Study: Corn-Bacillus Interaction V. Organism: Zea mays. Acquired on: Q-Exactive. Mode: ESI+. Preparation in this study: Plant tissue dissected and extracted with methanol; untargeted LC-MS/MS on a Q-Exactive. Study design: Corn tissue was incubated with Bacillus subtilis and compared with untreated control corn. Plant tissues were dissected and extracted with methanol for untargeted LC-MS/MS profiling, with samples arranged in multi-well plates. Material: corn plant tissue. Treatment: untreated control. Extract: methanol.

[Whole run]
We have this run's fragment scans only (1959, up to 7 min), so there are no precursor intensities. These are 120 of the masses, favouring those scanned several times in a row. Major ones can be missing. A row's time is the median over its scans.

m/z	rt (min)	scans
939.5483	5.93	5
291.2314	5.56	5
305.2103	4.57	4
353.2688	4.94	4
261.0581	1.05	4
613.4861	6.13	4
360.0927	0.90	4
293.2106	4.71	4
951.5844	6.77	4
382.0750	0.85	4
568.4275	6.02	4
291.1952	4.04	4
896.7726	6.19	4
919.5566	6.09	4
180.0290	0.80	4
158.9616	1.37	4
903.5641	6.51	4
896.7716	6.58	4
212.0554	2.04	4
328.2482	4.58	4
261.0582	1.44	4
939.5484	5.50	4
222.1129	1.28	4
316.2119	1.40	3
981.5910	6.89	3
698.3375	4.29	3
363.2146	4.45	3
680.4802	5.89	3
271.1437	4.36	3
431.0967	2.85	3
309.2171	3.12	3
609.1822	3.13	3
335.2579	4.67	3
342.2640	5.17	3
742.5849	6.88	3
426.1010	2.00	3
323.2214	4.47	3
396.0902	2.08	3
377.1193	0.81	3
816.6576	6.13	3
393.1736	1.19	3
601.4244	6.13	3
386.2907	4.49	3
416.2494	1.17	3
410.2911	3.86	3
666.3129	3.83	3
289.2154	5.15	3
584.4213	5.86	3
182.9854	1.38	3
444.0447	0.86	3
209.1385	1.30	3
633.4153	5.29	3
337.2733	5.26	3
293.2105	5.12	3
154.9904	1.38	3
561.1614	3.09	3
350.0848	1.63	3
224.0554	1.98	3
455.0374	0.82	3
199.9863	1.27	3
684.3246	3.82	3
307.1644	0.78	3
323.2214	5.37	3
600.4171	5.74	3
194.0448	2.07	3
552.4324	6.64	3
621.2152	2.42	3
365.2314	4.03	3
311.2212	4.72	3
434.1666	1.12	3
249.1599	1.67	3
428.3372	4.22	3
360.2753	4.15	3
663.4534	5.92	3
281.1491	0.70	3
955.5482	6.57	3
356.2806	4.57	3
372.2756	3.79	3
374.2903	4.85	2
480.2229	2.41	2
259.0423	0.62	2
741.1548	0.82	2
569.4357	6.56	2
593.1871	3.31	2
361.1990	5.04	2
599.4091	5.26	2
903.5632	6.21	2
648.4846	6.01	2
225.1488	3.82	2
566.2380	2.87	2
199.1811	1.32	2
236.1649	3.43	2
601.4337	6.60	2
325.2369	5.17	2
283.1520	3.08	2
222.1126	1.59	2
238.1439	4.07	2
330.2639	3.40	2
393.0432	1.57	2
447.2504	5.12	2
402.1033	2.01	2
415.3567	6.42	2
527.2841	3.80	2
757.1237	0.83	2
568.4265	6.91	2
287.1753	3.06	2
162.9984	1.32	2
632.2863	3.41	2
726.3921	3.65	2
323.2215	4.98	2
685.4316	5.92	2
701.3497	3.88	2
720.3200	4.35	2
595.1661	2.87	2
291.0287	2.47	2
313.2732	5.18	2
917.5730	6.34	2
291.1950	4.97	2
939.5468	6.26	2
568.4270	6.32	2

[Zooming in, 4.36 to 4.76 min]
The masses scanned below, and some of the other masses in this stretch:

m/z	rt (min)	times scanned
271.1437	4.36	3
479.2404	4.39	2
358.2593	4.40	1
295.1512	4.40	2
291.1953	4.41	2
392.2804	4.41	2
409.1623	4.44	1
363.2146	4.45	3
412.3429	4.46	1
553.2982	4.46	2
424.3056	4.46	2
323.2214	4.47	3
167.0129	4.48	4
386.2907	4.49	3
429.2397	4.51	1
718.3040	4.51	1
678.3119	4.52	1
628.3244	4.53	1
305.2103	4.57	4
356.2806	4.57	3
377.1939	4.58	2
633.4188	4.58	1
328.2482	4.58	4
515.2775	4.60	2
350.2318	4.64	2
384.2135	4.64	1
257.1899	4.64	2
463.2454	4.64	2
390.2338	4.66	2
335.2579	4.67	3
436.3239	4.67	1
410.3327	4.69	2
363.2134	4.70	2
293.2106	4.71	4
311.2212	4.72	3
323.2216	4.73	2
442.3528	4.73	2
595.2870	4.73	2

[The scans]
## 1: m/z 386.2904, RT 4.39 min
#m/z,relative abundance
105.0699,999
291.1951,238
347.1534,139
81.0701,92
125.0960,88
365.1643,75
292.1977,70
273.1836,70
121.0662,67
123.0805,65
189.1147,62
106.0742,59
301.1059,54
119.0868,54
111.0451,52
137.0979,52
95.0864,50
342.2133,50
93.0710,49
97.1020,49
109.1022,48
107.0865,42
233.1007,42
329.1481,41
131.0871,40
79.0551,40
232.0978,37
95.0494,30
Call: Tentative composition C21H40NO5+. Another ion of the same compound would help confirm this.
Peak assignments: 81.0701 = C6H9+; 95.0864 = C7H11+; 97.1020 = C7H13+; 105.0699 = C8H9+; 107.0865 = C8H11+; 109.1022 = C8H13+; 123.0805 = C8H11O+; 125.0960 = C8H13O+; 291.1951 = C18H27O3+

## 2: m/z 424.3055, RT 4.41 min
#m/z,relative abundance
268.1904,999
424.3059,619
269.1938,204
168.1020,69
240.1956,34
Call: Tentative formulas, best first: C24H42NO5+ 0.70. If C24H42NO5+: fragments: 268.1904 C15H26NO3+, 168.1020 C9H14NO2+.

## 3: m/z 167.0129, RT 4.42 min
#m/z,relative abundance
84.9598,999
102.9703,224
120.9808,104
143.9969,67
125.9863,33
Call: Reads as inorganic or metal-containing ion.

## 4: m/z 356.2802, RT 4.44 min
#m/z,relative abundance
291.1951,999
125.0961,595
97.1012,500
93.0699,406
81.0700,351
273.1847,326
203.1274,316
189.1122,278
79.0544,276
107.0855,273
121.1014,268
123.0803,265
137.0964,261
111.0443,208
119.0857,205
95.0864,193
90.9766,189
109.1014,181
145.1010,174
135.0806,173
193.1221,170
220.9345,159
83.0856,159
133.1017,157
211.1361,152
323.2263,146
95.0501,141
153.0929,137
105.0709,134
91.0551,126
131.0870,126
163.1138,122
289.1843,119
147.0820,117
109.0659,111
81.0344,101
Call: C20H38NO4+; most likely C20H34O4 as [M+NH4]+. No structure assigned.
Peak assignments: 79.0544 = C6H7+; 81.0344 = C5H5O+; 81.0700 = C6H9+; 83.0856 = C6H11+; 91.0551 = C7H7+; 93.0699 = C7H9+; 95.0501 = C6H7O+; 95.0864 = C7H11+; 97.1012 = C7H13+; 107.0855 = C8H11+; 109.1014 = C8H13+; 111.0443 = C6H7O2+; 119.0857 = C9H11+; 123.0803 = C8H11O+; 125.0961 = C8H13O+; 135.0806 = C9H11O+; 137.0964 = C9H13O+; 145.1010 = C11H13+; 189.1122 = C9H17O4+; 193.1221 = C12H17O2+; 203.1274 = C10H19O4+

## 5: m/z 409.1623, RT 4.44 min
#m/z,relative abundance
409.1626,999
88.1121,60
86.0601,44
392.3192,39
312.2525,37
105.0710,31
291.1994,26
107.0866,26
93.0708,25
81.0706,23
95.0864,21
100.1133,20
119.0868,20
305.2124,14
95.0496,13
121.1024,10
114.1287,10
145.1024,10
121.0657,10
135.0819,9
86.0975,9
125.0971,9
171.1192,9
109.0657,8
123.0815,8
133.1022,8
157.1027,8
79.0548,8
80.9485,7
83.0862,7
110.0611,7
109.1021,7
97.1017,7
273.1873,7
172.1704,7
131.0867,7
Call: By mass alone: 97.1017 C7H13+, 95.0496 C6H7O+, 88.1121 C5H14N+, 86.0601 C4H8NO+, 83.0862 C6H11+, 81.0706 C6H9+, 79.0548 C6H7+.

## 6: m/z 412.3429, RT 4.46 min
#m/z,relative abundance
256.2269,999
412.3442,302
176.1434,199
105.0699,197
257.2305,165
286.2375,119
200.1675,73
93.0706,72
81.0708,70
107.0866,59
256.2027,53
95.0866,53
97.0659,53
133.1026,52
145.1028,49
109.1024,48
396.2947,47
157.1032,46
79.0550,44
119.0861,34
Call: Tentative composition C24H46NO4+. This scan alone may not settle the call.
Peak assignments: 79.0550 = C6H7+; 81.0708 = C6H9+; 93.0706 = C7H9+; 105.0699 = C8H9+; 176.1434 = C12H18N+; 256.2269 = C15H30NO2+; 286.2375 = C16H32NO3+; 412.3442 = C24H46NO4+ precursor

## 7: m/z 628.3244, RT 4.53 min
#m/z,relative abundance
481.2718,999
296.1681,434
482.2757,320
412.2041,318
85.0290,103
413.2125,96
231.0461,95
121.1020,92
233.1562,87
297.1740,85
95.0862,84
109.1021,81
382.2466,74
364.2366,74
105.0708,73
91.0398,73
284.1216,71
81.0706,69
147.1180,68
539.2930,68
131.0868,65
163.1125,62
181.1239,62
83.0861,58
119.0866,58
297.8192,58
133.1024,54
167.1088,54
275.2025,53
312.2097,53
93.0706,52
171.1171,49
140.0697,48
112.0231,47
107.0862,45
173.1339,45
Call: Tentative composition C38H46NO7+. This scan alone may not settle the call.
Peak assignments: 81.0706 = C6H9+; 83.0861 = C6H11+; 85.0290 = C4H5O2+; 91.0398 = C3H7O3+; 93.0706 = C7H9+; 95.0862 = C7H11+; 105.0708 = C8H9+; 107.0862 = C8H11+; 109.1021 = C8H13+; 163.1125 = C11H15O+; 171.1171 = C13H15+; 412.2041 = C28H28O3+•; 413.2125 = C28H29O3+; 481.2718 = C33H37O3+

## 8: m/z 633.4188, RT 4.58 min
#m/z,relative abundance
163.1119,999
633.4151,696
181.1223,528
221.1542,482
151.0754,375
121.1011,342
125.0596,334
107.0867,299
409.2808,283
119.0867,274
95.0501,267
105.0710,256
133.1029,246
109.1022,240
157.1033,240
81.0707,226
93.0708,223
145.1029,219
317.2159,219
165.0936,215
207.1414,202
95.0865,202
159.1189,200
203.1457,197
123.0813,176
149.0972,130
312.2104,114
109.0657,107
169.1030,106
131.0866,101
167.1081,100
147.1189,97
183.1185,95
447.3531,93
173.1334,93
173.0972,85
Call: By mass alone: 163.1119 C11H15O+, 125.0596 C7H9O2+.

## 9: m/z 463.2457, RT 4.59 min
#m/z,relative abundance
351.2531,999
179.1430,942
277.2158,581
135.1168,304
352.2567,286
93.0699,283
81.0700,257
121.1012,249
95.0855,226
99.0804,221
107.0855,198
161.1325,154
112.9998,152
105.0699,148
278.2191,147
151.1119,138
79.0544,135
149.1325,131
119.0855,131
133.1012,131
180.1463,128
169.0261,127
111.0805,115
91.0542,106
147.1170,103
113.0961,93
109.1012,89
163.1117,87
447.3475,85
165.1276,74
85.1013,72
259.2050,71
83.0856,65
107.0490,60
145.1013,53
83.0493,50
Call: Tentative formulas, best first: C22H40O8P+ 0.69. The first would be C22H39O8P as [M+H]+. If C22H40O8P+: assigned product ions: 351.2531 C21H35O4+, 277.2158 C18H29O2+, 259.2050 C18H27O+, 179.1430 C12H19O+, 169.0261 C4H10O5P+, 165.1276 C11H17O+, 163.1117 C11H15O+, 161.1325 C12H17+, 151.1119 C10H15O+, 149.1325 C11H17+, 147.1170 C11H15+, 145.1013 C11H13+, 135.1168 C10H15+, 119.0855 C9H11+, 113.0961 C7H13O+, 112.9998 CH6O4P+, 111.0805 C7H11O+, 109.1012 C8H13+, 107.0855 C8H11+, 107.0490 C7H7O+, 105.0699 C8H9+, 99.0804 C6H11O+, 95.0855 C7H11+, 93.0699 C7H9+, 91.0542 C7H7+, 85.1013 C6H13+, 83.0856 C6H11+, 83.0493 C5H7O+, 81.0700 C6H9+, 79.0544 C6H7+.

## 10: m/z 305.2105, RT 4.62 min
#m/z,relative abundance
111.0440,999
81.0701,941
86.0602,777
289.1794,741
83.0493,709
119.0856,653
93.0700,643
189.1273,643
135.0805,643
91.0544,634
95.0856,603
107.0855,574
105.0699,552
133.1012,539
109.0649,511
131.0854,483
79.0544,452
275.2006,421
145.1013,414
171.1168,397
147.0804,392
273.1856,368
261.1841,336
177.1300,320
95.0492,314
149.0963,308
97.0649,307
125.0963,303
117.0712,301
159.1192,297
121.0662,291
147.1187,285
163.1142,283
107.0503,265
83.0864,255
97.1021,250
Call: Precursor loses CH2O to 275.2006. By mass alone: 171.1168 C13H15+, 149.0963 C10H13O+, 145.1013 C11H13+, 135.0805 C9H11O+, 131.0854 C10H11+, 125.0963 C8H13O+, 119.0856 C9H11+, 111.0440 C6H7O2+, 109.0649 C7H9O+, 107.0855 C8H11+, 105.0699 C8H9+, 97.0649 C6H9O+, 95.0856 C7H11+, 95.0492 C6H7O+, 93.0700 C7H9+, 91.0544 C7H7+, 86.0602 C4H8NO+, 83.0493 C5H7O+, 81.0701 C6H9+, 79.0544 C6H7+.

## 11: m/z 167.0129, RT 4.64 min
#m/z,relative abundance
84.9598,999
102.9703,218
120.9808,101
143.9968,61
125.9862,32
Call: Reads as inorganic or metal-containing ion.

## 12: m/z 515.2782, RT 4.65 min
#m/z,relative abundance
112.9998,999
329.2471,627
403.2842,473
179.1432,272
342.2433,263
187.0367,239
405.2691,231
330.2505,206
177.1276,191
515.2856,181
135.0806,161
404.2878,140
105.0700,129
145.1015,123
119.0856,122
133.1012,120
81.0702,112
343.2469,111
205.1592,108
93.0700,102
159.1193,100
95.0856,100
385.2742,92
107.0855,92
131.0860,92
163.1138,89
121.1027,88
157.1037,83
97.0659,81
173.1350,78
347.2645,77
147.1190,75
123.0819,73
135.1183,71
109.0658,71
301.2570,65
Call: By mass alone: 145.1015 C11H13+, 135.0806 C9H11O+, 131.0860 C10H11+, 119.0856 C9H11+, 107.0855 C8H11+, 105.0700 C8H9+, 95.0856 C7H11+, 93.0700 C7H9+, 81.0702 C6H9+.

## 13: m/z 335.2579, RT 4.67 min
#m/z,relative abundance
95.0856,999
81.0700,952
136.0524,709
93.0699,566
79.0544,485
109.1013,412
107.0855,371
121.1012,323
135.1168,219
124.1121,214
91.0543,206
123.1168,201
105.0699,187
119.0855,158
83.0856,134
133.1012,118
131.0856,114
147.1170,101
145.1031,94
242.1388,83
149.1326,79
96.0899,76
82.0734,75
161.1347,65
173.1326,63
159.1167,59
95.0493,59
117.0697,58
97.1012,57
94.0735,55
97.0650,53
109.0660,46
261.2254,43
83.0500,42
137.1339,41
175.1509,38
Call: By mass alone: 173.1326 C13H17+, 159.1167 C12H15+, 149.1326 C11H17+, 147.1170 C11H15+, 135.1168 C10H15+, 131.0856 C10H11+, 124.1121 C8H14N+, 123.1168 C9H15+, 119.0855 C9H11+, 117.0697 C9H9+, 109.1013 C8H13+, 107.0855 C8H11+, 105.0699 C8H9+, 97.1012 C7H13+, 97.0650 C6H9O+, 95.0856 C7H11+, 95.0493 C6H7O+, 93.0699 C7H9+, 91.0543 C7H7+, 83.0856 C6H11+, 81.0700 C6H9+, 79.0544 C6H7+.

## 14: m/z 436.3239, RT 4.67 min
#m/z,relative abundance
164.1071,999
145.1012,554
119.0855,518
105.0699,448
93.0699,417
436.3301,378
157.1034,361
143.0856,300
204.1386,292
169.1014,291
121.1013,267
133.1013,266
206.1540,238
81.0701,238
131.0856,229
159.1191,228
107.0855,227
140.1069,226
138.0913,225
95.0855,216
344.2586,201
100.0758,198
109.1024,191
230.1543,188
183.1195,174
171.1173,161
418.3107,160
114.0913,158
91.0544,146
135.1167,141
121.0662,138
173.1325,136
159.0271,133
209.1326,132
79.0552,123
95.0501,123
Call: Level 4: C26H45NO2S | [M+H]+.
Peak assignments: 79.0552 = C6H7+; 81.0701 = C6H9+; 91.0544 = C7H7+; 93.0699 = C7H9+; 95.0501 = C6H7O+; 95.0855 = C7H11+; 100.0758 = C5H10NO+; 105.0699 = C8H9+; 107.0855 = C8H11+; 114.0913 = C6H12NO+; 119.0855 = C9H11+; 131.0856 = C10H11+; 135.1167 = C10H15+; 138.0913 = C8H12NO+; 140.1069 = C8H14NO+; 143.0856 = C11H11+; 145.1012 = C11H13+; 159.0271 = C10H7S+; 164.1071 = C10H14NO+; 169.1014 = C13H13+; 171.1173 = C13H15+; 173.1325 = C13H17+; 183.1195 = C11H19S+; 204.1386 = C13H18NO+; 206.1540 = C13H20NO+; 209.1326 = C16H17+; 230.1543 = C15H20NO+; 344.2586 = C22H34NO2+

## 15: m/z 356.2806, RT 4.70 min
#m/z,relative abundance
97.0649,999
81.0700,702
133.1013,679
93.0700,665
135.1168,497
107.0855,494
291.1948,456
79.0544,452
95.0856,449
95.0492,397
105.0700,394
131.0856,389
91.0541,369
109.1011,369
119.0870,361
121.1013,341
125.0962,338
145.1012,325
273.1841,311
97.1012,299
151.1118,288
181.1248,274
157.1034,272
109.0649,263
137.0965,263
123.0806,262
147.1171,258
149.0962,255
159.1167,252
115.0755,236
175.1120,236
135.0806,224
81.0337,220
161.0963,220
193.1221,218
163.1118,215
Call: Tentative composition C20H38NO4+.
Peak assignments: 79.0544 = C6H7+; 81.0337 = C5H5O+; 81.0700 = C6H9+; 91.0541 = C7H7+; 93.0700 = C7H9+; 95.0492 = C6H7O+; 95.0856 = C7H11+; 97.0649 = C6H9O+; 97.1012 = C7H13+; 105.0700 = C8H9+; 107.0855 = C8H11+; 109.0649 = C7H9O+; 109.1011 = C8H13+; 115.0755 = C6H11O2+; 123.0806 = C8H11O+; 125.0962 = C8H13O+; 131.0856 = C10H11+; 135.0806 = C9H11O+; 135.1168 = C10H15+; 137.0965 = C9H13O+; 145.1012 = C11H13+; 147.1171 = C11H15+; 149.0962 = C10H13O+; 151.1118 = C10H15O+; 159.1167 = C12H15+; 161.0963 = C11H13O+; 163.1118 = C11H15O+; 175.1120 = C12H15O+; 193.1221 = C12H17O2+

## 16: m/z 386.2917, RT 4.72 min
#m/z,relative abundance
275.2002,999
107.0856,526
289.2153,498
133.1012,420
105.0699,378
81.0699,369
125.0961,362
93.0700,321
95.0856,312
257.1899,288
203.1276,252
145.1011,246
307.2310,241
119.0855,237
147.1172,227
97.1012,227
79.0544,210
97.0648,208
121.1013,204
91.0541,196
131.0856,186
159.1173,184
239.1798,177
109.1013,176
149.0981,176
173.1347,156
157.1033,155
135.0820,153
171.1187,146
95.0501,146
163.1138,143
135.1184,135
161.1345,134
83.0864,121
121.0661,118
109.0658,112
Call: Tentative composition C21H40NO5+. This scan alone may not settle the call.
Ranked candidates for C21H36O5 [M+NH4]+: Carboprost, CCCCCC(C)(O)C=CC1C(O)CC(O)C1CC=CCCCC(=O)O 0.14; other 0.86
Peak assignments: 79.0544 = C6H7+; 81.0699 = C6H9+; 83.0864 = C6H11+; 91.0541 = C7H7+; 93.0700 = C7H9+; 95.0501 = C6H7O+; 95.0856 = C7H11+; 97.0648 = C6H9O+; 97.1012 = C7H13+; 105.0699 = C8H9+; 107.0856 = C8H11+; 109.0658 = C7H9O+; 109.1013 = C8H13+; 119.0855 = C9H11+; 125.0961 = C8H13O+; 131.0856 = C10H11+; 145.1011 = C11H13+; 147.1172 = C11H15+; 159.1173 = C12H15+; 203.1276 = C10H19O4+; 239.1798 = C18H23+; 257.1899 = C18H25O+; 275.2002 = C18H27O2+; 289.2153 = C19H29O2+

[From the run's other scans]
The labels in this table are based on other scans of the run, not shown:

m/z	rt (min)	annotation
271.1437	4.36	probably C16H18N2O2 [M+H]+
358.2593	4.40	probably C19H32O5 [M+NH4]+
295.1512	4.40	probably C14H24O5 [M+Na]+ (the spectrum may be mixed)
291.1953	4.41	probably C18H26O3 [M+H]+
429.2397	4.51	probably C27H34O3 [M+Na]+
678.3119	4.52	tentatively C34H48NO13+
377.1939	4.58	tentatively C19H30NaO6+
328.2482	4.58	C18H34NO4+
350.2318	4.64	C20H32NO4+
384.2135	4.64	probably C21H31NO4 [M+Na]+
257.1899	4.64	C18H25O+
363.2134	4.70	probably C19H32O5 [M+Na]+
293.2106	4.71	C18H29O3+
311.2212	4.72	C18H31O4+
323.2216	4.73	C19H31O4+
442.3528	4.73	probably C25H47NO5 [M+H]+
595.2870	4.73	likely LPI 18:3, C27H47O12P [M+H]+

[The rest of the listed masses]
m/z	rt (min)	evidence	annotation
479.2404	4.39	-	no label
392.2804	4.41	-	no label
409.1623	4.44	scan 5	no label
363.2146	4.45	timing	probably [M+Na]+ of the molecule that gives 358.2593 (C19H32O5)
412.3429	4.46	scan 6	tentatively C24H46NO4+
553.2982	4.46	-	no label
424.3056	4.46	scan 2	no label
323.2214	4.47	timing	probably [M+H-H2O]+ of the molecule that gives 358.2593 (C19H32O5)
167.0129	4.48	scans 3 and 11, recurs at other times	probably an inorganic or metal-containing ion (perhaps background, or a peak's tail)
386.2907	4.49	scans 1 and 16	tentatively C21H40NO5+
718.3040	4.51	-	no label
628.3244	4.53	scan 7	tentatively C38H46NO7+
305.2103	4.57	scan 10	no label
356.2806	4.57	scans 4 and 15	probably C20H34O4 [M+NH4]+
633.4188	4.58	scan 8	no label
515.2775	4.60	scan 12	no label
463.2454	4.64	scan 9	no label
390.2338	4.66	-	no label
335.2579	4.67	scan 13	no label
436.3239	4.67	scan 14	probably C26H45NO2S [M+H]+
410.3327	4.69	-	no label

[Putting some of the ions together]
- At 4.40 min, 3 masses probably come from one molecule, C19H32O5: 358.2593 [M+NH4]+, 363.2146 [M+Na]+ and 323.2214 [M+H-H2O]+.